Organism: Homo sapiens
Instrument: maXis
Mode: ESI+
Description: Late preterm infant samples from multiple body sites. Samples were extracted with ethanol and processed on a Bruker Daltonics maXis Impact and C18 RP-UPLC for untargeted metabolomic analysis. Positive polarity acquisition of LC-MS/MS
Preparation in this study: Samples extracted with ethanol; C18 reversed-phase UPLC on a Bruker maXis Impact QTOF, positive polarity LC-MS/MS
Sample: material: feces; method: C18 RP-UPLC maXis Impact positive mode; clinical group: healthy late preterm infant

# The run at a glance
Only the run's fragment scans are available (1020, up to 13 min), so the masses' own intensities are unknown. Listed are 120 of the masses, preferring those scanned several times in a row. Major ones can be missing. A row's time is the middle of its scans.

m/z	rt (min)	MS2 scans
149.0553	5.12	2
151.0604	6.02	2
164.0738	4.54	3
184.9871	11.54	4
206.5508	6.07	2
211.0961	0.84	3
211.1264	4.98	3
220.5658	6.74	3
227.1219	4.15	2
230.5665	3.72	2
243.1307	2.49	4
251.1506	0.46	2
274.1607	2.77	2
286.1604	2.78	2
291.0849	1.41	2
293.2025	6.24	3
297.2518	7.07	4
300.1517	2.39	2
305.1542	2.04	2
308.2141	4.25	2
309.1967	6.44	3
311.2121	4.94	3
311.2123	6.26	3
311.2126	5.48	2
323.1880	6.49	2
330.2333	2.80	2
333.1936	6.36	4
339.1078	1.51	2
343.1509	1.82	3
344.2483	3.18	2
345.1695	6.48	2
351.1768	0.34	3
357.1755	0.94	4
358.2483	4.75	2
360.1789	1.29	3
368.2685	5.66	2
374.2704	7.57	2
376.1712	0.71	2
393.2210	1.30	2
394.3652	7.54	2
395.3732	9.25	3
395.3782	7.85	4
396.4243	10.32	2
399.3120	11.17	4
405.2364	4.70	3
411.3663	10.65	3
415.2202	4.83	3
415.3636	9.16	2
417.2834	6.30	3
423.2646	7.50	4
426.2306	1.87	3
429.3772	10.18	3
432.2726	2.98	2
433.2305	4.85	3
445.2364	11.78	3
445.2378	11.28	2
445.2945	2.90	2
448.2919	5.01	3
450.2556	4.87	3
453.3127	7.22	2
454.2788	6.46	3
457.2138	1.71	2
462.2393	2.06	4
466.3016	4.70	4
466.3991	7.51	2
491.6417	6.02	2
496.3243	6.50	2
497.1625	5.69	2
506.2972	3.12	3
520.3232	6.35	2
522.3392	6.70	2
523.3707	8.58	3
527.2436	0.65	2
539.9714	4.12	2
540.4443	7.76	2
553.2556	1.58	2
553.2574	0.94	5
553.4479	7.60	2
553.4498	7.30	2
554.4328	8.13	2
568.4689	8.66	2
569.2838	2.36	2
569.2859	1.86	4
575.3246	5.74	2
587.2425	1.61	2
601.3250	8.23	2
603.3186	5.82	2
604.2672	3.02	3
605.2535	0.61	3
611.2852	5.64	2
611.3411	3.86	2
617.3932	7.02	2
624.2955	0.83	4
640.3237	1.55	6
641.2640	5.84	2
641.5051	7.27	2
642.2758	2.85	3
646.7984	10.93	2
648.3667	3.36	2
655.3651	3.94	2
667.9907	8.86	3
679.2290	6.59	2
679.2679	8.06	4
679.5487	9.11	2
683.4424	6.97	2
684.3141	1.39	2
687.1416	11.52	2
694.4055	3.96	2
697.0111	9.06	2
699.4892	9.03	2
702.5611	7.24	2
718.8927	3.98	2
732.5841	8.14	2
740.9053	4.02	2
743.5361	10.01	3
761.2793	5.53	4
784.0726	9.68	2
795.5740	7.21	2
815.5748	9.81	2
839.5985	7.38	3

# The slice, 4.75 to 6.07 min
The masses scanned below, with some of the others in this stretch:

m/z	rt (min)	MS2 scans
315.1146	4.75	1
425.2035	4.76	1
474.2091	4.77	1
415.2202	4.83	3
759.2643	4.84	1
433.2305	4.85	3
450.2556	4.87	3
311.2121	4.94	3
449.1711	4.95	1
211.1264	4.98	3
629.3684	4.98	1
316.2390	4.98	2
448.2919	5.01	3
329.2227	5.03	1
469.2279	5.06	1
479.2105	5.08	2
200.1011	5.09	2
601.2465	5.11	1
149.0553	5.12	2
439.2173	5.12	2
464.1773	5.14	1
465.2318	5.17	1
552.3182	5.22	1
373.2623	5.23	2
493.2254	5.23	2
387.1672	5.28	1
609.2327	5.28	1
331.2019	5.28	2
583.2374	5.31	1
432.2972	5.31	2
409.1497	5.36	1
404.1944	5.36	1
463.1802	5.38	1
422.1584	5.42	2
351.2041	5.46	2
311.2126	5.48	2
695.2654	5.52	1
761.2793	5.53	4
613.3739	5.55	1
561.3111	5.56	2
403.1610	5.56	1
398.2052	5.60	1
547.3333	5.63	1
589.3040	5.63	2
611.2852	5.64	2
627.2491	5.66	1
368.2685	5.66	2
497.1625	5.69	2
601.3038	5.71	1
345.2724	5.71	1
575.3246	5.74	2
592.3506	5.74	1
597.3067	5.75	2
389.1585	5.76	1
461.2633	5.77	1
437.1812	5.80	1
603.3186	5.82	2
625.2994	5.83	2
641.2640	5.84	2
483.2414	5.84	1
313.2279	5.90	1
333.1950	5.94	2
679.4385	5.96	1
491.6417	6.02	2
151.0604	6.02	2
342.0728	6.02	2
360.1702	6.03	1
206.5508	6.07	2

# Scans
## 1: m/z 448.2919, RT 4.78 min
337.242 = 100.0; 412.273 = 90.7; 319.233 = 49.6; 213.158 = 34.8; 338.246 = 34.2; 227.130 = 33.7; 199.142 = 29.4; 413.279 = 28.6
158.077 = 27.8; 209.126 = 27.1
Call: Composition C22H42NO8+; not identified further. This scan alone may not settle the call.

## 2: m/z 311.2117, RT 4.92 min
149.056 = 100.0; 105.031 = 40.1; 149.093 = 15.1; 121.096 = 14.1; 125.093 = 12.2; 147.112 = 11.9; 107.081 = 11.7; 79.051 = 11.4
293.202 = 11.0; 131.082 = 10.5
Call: Neutral losses: H2O to 293.202. By mass alone: 147.112 C6H15N2O2+.

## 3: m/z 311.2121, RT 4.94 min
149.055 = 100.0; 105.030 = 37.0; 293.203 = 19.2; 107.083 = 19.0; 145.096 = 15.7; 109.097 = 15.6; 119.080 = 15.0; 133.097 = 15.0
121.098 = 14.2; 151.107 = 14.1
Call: Neutral losses: H2O to 293.203. By mass alone: 119.080 C4H11N2O2+.

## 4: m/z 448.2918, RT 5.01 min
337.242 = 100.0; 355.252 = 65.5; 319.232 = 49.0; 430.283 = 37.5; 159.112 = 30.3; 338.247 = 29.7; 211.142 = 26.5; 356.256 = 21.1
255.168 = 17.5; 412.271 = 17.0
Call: Neutral losses: H2O to 430.283, 2 H2O to 412.271.

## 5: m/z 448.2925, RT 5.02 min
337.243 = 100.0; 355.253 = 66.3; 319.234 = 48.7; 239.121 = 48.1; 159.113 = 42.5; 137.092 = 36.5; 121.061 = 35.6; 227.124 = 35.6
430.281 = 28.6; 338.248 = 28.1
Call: Neutral losses: H2O to 430.281.

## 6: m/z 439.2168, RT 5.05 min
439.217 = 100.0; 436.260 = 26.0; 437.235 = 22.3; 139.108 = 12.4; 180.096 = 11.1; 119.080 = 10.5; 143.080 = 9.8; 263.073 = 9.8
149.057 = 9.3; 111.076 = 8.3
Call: By mass alone: 119.080 C4H11N2O2+.

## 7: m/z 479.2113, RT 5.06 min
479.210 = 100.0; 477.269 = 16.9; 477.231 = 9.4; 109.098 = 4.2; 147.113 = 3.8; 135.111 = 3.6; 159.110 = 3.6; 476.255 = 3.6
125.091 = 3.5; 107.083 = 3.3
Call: Not annotated.

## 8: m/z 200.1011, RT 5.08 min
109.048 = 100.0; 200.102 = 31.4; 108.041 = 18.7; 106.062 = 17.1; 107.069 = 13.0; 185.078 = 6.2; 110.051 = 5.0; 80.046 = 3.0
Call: Likely formula C8H13N3O3 ([M+H]+, ion C8H14N3O3+).

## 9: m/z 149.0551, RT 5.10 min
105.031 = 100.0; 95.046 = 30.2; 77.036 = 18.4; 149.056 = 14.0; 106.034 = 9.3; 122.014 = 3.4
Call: Ranked ion formulas (unconfirmed): C4H9N2O4+ 0.44.

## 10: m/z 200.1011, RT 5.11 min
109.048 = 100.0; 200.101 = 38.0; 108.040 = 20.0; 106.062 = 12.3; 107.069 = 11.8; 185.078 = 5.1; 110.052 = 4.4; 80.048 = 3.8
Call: Likely formula C8H13N3O3 ([M+H]+, ion C8H14N3O3+).

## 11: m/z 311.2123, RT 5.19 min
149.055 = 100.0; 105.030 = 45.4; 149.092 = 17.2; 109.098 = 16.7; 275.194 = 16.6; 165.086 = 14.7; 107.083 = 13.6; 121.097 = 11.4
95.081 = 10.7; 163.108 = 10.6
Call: Neutral losses: 2 H2O to 275.194.

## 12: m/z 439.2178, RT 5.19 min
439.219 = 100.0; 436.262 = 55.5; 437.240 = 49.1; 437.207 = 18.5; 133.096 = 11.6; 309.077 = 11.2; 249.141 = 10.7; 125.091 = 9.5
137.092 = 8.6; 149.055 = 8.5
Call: By mass alone: 133.096 C5H13N2O2+.

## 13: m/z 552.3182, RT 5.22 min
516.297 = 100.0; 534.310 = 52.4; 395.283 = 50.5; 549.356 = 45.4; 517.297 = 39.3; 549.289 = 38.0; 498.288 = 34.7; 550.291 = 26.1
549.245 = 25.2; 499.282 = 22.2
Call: Neutral losses: H2O to 534.310, 2 H2O to 516.297, 3 H2O to 498.288.

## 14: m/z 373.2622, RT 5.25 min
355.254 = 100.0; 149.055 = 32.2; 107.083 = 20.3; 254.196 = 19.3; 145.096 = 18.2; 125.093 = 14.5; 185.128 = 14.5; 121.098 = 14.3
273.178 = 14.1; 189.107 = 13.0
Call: Neutral losses: H2O to 355.254. By mass alone: 145.096 C6H13N2O2+.

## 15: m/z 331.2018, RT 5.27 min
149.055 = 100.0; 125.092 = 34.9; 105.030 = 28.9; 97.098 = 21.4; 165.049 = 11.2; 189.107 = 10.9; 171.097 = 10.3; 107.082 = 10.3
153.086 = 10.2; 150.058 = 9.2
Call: Best ion formula, uncertain: C14H27N4O5+. The call may need more than this one scan.
Peak assignments:
- 105.030 C2H5N2O3+
- 107.082 C3H11N2O2+
- 149.055 C4H9N2O4+
- 153.086 C4H13N2O4+
- 165.049 C4H9N2O5+

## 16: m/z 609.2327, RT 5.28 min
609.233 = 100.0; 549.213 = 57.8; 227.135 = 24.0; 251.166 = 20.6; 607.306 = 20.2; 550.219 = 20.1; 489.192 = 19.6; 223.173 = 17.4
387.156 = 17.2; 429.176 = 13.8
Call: Best ion formula, uncertain: C31H38NaO11+. This scan alone may not settle the call.
Peak assignments:
- 251.166 C15H23O3+
- 609.233 C31H38NaO11+ precursor

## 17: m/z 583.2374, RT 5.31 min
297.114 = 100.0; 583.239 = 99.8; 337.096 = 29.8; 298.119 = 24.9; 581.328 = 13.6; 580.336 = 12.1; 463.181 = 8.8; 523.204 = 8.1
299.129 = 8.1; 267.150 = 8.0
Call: Best ion formula, uncertain: C26H40NaO13+. This scan alone may not settle the call.
Peak assignments:
- 297.114 C18H17O4+
- 583.239 C26H40NaO13+ precursor

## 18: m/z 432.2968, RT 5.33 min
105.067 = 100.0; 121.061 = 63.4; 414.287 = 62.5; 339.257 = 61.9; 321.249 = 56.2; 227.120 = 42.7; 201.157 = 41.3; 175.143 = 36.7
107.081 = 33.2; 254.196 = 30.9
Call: Neutral losses: H2O to 414.287.

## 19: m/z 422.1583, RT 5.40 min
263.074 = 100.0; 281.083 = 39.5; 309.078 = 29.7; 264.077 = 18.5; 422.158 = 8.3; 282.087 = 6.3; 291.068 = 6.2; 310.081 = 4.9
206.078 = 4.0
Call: Ranked ion formulas (unconfirmed): C19H24N3O8+ 0.34; C16H28N3O8S+ 0.29; C20H28N3O3S2+ 0.28.

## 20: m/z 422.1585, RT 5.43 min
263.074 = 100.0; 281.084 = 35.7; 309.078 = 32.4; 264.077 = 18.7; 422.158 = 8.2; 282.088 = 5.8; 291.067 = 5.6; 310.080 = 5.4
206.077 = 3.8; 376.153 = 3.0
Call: Ranked ion formulas (unconfirmed): C19H24N3O8+ 0.31; C20H28N3O3S2+ 0.31; C16H28N3O8S+ 0.29.

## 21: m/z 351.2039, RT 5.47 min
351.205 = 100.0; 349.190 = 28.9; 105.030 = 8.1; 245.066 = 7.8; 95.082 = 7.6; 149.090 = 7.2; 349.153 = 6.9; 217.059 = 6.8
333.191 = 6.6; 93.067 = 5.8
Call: Neutral losses: H2O to 333.191. Ranked ion formulas (unconfirmed): C17H27N4O4+ 0.36.

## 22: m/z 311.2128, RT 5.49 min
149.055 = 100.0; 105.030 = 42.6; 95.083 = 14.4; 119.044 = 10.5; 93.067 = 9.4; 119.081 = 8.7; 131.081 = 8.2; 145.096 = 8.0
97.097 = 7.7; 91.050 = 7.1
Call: No annotation.

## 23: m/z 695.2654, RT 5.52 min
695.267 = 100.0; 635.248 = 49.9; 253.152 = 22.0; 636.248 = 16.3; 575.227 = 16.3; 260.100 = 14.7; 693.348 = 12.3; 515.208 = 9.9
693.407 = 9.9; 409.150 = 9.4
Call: Neutral losses: C2H4O2 to 635.248, C6H12O6 to 515.208.

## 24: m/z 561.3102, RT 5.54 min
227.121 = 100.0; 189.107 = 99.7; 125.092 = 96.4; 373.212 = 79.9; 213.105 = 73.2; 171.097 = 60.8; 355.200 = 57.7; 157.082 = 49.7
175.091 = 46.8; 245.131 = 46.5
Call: No confident match or formula.

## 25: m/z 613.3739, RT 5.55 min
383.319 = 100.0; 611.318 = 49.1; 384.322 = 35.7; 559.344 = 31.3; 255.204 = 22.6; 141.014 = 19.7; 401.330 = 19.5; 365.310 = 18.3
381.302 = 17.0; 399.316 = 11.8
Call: Neutral losses: 3 H2O to 559.344.

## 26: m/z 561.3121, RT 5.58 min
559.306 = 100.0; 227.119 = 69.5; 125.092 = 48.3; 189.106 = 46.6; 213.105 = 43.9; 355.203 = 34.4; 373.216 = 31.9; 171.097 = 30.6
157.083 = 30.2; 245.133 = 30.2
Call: No annotation.

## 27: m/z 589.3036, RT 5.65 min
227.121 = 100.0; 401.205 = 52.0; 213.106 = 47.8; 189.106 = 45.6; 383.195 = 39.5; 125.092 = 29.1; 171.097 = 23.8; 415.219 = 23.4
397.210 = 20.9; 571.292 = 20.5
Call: Neutral losses: H2O to 571.292.

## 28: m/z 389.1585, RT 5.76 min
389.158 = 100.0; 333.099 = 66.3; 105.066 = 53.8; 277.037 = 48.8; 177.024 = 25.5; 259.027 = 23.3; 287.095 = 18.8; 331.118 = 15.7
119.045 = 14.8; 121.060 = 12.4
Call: Neutral losses: C4H8 to 333.099.

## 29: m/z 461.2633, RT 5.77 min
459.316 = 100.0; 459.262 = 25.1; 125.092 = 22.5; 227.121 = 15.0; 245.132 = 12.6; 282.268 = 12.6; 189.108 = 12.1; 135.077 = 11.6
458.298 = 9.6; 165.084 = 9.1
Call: Composition C23H38N2NaO6+; not identified further. This scan alone may not settle the call. Much of the strong signal is not assigned to this ion.

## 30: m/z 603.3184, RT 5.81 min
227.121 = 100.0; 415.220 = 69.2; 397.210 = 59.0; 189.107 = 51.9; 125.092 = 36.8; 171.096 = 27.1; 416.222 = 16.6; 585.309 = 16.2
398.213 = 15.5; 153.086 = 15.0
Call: Neutral losses: H2O to 585.309.

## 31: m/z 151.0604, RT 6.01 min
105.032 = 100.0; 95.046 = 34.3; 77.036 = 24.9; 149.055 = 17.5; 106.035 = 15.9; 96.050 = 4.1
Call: Likely formula C6H6N4O ([M+H]+, ion C6H7N4O+). This scan alone may not settle the call.

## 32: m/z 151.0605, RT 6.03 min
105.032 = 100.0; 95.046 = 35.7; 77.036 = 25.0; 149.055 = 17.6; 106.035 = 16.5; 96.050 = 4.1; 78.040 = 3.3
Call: Likely formula C6H6N4O ([M+H]+, ion C6H7N4O+).

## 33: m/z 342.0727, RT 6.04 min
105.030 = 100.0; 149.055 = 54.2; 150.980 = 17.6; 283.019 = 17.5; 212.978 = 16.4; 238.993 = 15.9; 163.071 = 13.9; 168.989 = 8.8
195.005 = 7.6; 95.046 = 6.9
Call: Not annotated.

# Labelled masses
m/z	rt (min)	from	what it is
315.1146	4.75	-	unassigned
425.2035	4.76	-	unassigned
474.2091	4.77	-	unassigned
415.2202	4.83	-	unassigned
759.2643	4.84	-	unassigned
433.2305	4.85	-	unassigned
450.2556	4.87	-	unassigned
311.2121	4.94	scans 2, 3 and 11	unassigned
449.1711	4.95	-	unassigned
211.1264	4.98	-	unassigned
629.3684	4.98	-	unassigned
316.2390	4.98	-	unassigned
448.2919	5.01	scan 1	probably C22H42NO8+
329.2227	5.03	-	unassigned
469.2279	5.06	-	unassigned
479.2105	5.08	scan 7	unassigned
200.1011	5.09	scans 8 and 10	probably C8H13N3O3 [M+H]+
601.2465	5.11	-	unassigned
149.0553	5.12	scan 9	unassigned
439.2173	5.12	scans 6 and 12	unassigned
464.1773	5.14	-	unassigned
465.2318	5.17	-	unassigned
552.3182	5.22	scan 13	unassigned
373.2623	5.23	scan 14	unassigned
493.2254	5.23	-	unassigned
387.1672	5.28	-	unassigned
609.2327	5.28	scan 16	tentatively C31H38NaO11+
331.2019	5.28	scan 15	tentatively C14H27N4O5+
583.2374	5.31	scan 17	tentatively C26H40NaO13+
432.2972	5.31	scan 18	unassigned
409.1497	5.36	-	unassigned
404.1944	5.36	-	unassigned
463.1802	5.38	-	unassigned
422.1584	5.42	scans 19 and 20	unassigned
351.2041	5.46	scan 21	unassigned
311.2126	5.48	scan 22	unassigned
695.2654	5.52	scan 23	unassigned
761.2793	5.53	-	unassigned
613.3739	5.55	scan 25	unassigned
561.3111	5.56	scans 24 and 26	unassigned
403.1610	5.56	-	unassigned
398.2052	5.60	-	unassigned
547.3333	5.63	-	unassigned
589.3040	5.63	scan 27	unassigned
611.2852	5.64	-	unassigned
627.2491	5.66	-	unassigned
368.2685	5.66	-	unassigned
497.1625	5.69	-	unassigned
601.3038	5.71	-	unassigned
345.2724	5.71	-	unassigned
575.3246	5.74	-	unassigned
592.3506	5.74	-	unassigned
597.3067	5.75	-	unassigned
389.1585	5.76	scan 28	unassigned
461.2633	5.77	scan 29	probably C23H38N2NaO6+ (the spectrum may be mixed)
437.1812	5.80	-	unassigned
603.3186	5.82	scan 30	unassigned
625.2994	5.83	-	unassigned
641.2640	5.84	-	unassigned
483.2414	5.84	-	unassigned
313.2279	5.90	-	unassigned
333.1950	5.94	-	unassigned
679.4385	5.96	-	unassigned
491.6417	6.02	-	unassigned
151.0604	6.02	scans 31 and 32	probably C6H6N4O [M+H]+
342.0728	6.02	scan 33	unassigned
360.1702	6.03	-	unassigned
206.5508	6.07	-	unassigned